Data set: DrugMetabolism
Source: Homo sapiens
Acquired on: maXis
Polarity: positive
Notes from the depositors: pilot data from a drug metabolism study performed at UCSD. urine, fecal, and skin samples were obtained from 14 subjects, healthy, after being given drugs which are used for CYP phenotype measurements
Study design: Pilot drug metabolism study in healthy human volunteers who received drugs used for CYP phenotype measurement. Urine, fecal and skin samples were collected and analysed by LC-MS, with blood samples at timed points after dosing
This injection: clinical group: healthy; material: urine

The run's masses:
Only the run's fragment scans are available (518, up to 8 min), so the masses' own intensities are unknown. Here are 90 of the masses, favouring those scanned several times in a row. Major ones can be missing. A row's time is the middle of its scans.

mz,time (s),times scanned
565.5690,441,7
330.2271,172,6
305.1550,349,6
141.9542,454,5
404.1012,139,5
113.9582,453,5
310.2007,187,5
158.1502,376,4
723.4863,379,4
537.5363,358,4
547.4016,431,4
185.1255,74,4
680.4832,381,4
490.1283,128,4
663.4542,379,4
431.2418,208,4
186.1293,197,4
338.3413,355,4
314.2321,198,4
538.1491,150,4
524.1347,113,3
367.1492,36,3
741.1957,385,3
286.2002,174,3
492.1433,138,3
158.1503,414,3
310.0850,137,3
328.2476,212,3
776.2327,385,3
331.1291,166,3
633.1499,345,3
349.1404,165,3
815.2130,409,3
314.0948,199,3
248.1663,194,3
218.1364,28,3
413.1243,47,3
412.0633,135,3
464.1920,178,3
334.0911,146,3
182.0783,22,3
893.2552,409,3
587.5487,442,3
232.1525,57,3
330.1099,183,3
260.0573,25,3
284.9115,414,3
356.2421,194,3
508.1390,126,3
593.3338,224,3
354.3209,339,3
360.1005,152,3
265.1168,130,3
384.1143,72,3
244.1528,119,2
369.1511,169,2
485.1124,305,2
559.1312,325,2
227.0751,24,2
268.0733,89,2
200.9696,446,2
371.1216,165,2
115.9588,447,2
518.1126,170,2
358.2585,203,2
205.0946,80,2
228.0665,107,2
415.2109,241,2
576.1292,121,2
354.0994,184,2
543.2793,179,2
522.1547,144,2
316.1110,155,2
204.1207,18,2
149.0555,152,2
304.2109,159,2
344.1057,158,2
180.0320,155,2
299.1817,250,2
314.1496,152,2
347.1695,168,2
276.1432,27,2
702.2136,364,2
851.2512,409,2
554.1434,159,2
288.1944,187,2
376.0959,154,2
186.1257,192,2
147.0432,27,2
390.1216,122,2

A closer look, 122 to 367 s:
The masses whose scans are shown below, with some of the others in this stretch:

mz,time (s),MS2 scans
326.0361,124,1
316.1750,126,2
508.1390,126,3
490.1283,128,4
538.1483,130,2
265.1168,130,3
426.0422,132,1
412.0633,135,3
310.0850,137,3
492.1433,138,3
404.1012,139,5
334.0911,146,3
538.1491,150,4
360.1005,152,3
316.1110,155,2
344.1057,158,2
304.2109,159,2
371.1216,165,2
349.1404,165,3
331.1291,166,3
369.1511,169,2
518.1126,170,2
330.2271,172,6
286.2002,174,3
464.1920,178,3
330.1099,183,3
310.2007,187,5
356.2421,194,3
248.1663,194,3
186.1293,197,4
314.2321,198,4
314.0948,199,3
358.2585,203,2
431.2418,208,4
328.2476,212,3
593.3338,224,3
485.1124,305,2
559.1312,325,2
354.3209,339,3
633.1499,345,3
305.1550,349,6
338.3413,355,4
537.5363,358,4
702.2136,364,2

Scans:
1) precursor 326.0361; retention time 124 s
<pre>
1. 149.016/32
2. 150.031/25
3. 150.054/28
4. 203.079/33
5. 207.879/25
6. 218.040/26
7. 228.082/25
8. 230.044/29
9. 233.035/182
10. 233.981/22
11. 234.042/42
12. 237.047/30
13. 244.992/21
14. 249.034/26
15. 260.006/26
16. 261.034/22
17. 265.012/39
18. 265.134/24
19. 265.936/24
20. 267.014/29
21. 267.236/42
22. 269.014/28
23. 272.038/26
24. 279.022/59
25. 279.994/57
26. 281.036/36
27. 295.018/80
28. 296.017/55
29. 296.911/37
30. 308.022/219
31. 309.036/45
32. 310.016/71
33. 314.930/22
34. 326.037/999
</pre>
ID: Ion formula probably C11H12N5O3S2+. A better scan would help confirm this. (p = 0.72).
Peak formulas, by exact mass:
- 149.016 C7H5N2S+
- 150.031 C3H8N3O2S+
- 150.054 C8H8NO2+
- 234.042 C9H8N5OS+ (C2H4O2S lost)
- 260.006 C10H6N5S2+
- 269.014 C9H9N4O2S2+ (C2H3NO lost)
- 279.994 C9H6N5O2S2+ (C2H6O lost)
- 326.037 C11H12N5O3S2+ (precursor)

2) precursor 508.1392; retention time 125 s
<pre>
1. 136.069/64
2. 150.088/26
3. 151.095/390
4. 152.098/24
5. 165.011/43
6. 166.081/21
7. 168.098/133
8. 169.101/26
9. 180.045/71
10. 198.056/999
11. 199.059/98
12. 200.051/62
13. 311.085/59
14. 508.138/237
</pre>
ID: Ion formula probably C22H26N3O9S+. (p = 0.54).
Candidates for C22H25N3O9S [M+H]+, with the chance of each:
- COc1c(C)cnc(CS(=O)c2nc3ccc(OC4OC(C(=O)O)C(O)C(O)C4O)cc3[nH]2)c1C (in silico): 14%
- other: 86%
Peak formulas, by exact mass:
- 136.069 C3H10N3O3+
- 151.095 C6H15O4+
- 165.011 C7H5N2OS+
- 168.098 C4H14N3O4+
- 508.138 C22H26N3O9S+ (precursor)

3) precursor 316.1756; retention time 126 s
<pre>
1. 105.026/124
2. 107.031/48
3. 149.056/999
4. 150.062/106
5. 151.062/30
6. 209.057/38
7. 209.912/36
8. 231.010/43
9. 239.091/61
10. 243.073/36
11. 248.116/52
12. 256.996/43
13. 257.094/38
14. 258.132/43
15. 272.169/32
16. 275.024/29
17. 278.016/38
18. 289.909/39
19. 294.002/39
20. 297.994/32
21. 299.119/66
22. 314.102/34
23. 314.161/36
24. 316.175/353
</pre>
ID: Ion formula probably C15H26NO6+. A better scan would help confirm this. Some main peaks are unassigned, so the spectrum may be mixed.

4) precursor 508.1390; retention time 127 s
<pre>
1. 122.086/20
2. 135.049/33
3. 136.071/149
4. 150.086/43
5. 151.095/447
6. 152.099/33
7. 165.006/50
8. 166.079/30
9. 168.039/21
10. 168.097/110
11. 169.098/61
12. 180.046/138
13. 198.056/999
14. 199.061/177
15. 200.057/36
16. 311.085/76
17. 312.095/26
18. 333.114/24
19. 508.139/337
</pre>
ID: Ion formula probably C22H26N3O9S+. (p = 0.54).
Candidates for C22H25N3O9S [M+H]+, with the chance of each:
- COc1c(C)cnc(CS(=O)c2nc3ccc(OC4OC(C(=O)O)C(O)C(O)C4O)cc3[nH]2)c1C (in silico): 14%
- other: 86%
Peak formulas, by exact mass:
- 136.071 C3H10N3O3+
- 150.086 C4H12N3O3+
- 151.095 C6H15O4+
- 168.097 C4H14N3O4+
- 169.098 C8H13N2O2+
- 180.046 C9H10NOS+
- 508.139 C22H26N3O9S+ (precursor)

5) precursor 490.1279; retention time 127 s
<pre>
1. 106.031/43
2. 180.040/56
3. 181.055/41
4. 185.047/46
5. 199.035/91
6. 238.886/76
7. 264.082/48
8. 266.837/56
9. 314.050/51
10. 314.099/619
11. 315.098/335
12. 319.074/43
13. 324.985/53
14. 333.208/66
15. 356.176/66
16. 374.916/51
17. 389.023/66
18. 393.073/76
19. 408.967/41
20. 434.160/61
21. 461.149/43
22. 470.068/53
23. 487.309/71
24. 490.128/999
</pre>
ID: Candidate ion formulas, none certain: C21H29KN3O4S2+ 0.55. The first would be C21H29N3O4S2 as [M+K]+. If C21H29KN3O4S2+: peaks explained: 389.023 C17H18KO4S2+, 356.176 C20H26N3OS+, 333.208 C20H29O4+, 185.047 C9H10KN2+, 106.031 C3H8NOS+.

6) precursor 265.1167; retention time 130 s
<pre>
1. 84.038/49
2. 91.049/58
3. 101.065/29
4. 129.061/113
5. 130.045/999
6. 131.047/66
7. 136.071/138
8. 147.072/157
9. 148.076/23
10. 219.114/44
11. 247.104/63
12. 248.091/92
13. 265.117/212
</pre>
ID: [M+H]+ of C13H16N2O4: Phenylacetylglutamine, NC(=O)CCC(NC(=O)Cc1ccccc1)C(=O)O. Some main peaks are unassigned, so the spectrum may be mixed.

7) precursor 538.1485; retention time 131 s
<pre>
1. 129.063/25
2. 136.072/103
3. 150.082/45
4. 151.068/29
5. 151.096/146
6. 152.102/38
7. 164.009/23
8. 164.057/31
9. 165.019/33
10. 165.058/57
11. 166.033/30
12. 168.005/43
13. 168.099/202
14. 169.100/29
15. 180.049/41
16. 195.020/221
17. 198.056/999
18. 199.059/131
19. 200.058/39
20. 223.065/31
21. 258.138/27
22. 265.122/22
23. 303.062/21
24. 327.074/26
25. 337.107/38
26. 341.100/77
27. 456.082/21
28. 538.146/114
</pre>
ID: Ion formula probably C23H28N3O10S+. (p = 0.58).
Peak formulas, by exact mass:
- 136.072 C3H10N3O3+
- 151.096 C6H15O4+
- 165.058 C6H13O3S+
- 168.099 C9H14NO2+
- 538.146 C23H28N3O10S+ (precursor)

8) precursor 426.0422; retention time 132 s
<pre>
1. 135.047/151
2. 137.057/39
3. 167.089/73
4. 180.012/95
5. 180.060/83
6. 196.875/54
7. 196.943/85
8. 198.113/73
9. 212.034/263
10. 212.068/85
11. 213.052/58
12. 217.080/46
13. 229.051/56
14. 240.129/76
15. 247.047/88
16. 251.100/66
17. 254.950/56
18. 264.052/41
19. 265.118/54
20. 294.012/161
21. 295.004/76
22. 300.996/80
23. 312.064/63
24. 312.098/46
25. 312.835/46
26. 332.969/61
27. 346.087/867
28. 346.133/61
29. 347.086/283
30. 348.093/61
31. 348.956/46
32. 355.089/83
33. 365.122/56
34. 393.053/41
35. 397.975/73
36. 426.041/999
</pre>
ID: Neutral losses: SO3 to 346.087. Candidate ion formulas, none certain: C16H16N3O7S2+ 0.19.

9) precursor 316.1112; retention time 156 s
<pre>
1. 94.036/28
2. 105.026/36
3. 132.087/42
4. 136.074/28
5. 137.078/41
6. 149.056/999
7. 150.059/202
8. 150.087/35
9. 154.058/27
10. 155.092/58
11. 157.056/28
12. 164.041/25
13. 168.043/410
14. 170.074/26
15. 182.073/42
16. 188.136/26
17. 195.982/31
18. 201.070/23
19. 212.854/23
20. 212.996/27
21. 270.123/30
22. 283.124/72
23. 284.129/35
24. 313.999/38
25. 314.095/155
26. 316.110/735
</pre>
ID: Likely formula C16H17N3O2S ([M+H]+, ion C16H18N3O2S+). A better scan would help confirm this. (p = 0.93).
Peak formulas, by exact mass:
- 168.043 C11H6NO+
- 182.073 C8H12N3S+
- 316.110 C16H18N3O2S+ (precursor)

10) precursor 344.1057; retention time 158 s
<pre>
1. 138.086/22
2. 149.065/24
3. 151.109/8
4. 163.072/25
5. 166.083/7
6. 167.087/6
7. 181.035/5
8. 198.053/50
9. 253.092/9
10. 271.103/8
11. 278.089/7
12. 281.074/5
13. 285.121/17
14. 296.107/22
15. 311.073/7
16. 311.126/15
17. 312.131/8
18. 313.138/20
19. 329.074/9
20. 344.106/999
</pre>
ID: Ion formula probably C17H18N3O3S+. (p = 0.57).
Peak formulas, by exact mass:
- 198.053 C12H8NO2+
- 278.089 C16H12N3O2+
- 281.074 C16H13N2OS+ (CH5NO2 lost)
- 285.121 C16H17N2O3+ (CHNS lost)
- 312.131 C17H18N3O3+ (S lost)
- 344.106 C17H18N3O3S+ (precursor)

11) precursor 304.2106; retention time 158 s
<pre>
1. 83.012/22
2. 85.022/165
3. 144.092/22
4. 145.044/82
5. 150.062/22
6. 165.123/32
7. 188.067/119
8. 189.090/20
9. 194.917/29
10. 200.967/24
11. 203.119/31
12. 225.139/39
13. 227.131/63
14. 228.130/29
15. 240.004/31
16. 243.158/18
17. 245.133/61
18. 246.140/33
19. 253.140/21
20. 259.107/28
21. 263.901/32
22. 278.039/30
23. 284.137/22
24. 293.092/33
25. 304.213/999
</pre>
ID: Ion formula probably C15H30NO5+. A better scan would help confirm this.

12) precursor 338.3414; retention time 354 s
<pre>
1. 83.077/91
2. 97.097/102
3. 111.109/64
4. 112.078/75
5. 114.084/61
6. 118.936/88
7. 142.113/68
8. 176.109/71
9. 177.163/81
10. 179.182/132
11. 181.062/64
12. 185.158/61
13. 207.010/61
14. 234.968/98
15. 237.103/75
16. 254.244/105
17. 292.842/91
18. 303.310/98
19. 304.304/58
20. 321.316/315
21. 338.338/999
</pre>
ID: Ion formula probably C22H44NO+.

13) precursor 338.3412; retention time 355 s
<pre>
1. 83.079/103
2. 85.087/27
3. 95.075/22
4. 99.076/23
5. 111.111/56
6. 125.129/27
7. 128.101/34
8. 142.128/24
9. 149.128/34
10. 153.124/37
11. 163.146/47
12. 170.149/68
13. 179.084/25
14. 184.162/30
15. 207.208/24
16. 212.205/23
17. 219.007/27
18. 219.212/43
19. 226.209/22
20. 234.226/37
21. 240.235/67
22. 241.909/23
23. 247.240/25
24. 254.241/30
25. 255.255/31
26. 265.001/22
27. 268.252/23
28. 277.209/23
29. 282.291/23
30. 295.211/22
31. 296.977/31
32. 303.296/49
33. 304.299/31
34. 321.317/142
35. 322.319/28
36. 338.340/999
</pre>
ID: Ion formula probably C22H44NO+.

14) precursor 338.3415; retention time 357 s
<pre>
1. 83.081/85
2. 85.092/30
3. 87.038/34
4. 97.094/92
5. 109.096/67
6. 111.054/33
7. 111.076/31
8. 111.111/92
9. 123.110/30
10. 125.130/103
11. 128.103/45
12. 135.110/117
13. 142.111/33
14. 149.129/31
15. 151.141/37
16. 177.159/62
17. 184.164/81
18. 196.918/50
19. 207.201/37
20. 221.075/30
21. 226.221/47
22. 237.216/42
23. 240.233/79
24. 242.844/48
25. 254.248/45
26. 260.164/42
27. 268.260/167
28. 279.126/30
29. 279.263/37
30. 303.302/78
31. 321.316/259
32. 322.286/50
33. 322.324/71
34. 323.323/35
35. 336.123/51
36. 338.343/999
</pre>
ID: Ion formula probably C22H44NO+.

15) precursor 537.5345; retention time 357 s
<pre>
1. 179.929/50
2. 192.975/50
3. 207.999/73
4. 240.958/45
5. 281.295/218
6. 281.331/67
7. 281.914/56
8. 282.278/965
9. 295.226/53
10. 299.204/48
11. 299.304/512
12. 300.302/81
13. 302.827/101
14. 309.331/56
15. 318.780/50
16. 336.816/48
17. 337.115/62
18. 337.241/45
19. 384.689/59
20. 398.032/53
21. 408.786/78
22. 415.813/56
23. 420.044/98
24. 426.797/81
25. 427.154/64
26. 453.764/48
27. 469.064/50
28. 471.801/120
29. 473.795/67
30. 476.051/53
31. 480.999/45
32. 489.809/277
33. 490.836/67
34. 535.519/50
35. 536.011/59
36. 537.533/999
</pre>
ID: Ion formula probably C34H69N2O2+. (p = 0.58).
Candidates for C34H68N2O2 [M+H]+, with the chance of each:
- N-[2-(hexadecanoylamino)ethyl]hexadecanamide, CCCCCCCCCCCCCCCC(=O)NCCNC(=O)CCCCCCCCCCCCCCC: 39%
- other: 61%
Peak formulas, by exact mass:
- 281.295 C18H37N2+
- 282.278 C18H36NO+
- 299.304 C18H39N2O+
- 537.533 C34H69N2O2+ (precursor)

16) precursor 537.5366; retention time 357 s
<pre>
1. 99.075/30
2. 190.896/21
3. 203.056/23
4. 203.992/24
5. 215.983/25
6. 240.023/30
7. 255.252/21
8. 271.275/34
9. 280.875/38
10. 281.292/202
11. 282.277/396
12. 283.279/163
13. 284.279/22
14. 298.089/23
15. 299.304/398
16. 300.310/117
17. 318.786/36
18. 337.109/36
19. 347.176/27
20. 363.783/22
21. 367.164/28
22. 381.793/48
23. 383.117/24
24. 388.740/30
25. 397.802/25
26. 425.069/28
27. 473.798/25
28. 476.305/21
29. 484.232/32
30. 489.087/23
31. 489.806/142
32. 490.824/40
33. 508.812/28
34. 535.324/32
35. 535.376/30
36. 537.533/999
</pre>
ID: [M+H]+ of C34H68N2O2; a weak lead is N-[2-(hexadecanoylamino)ethyl]hexadecanamide, CCCCCCCCCCCCCCCC(=O)NCCNC(=O)CCCCCCCCCCCCCCC or something close to it. (p = 0.63). Class: Fatty Acyls. A better scan would help confirm this.
Peak formulas, by exact mass:
- 271.275 C16H35N2O+
- 281.292 C18H37N2+
- 282.277 C18H36NO+
- 299.304 C18H39N2O+
- 537.533 C34H69N2O2+ (precursor)

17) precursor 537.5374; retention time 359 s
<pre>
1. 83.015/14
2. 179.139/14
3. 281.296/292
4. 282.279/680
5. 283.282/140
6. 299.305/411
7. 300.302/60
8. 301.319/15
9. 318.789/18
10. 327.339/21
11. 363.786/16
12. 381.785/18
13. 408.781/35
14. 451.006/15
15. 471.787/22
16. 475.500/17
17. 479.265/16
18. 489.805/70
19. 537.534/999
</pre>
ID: [M+H]+ of C34H68N2O2; a weak lead is N-[2-(hexadecanoylamino)ethyl]hexadecanamide, CCCCCCCCCCCCCCCC(=O)NCCNC(=O)CCCCCCCCCCCCCCC or something close to it. (p = 0.62). Class: Fatty Acyls.
Peak formulas, by exact mass:
- 281.296 C18H37N2+
- 282.279 C18H36NO+
- 299.305 C18H39N2O+
- 537.534 C34H69N2O2+ (precursor)

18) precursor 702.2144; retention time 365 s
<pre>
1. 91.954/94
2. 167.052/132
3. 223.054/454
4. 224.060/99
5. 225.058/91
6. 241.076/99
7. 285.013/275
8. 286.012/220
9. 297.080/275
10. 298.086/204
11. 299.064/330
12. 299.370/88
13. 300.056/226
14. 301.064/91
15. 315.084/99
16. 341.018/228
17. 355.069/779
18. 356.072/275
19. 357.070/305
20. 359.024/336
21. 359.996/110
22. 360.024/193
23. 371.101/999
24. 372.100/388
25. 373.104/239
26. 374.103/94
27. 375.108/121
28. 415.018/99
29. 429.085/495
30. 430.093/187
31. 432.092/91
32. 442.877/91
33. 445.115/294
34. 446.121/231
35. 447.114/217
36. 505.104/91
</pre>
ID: Reads as siloxane background ion. A better scan would help confirm this. (p = 0.93)

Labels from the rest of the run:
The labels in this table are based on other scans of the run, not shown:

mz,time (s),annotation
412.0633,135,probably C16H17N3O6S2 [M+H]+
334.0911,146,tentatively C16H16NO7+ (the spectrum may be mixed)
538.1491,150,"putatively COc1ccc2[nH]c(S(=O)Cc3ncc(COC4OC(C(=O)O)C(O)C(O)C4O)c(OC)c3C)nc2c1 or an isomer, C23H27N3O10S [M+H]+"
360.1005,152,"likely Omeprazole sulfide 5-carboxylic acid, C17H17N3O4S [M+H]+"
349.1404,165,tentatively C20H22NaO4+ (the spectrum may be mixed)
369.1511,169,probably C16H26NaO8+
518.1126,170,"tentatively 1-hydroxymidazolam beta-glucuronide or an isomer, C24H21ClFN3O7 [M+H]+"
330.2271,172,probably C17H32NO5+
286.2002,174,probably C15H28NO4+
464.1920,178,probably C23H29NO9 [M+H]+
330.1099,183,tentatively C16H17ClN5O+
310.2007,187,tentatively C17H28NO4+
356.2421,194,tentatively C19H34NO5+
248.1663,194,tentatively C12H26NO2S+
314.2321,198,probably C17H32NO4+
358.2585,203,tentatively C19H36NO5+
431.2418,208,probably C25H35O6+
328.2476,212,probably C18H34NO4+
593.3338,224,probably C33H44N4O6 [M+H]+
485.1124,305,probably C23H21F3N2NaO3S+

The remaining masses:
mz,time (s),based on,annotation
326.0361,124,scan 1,tentatively C11H12N5O3S2+
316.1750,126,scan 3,tentatively C15H26NO6+ (the spectrum may be mixed)
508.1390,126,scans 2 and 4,tentatively C22H26N3O9S+
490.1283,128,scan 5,no label
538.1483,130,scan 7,tentatively C23H28N3O10S+
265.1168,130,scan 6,"likely Phenylacetylglutamine, C13H16N2O4 [M+H]+ (the spectrum may be mixed)"
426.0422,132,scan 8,no label
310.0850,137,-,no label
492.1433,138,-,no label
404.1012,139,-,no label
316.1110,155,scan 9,probably C16H17N3O2S [M+H]+
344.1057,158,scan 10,tentatively C17H18N3O3S+
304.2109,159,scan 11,tentatively C15H30NO5+
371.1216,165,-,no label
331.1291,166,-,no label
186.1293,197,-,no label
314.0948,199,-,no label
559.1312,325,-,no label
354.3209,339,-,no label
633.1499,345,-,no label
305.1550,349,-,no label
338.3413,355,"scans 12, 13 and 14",tentatively C22H44NO+
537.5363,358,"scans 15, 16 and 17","tentatively N-[2-(hexadecanoylamino)ethyl]hexadecanamide or an isomer, C34H68N2O2 [M+H]+, usually a lab contaminant"
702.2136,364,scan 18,probably a siloxane background ion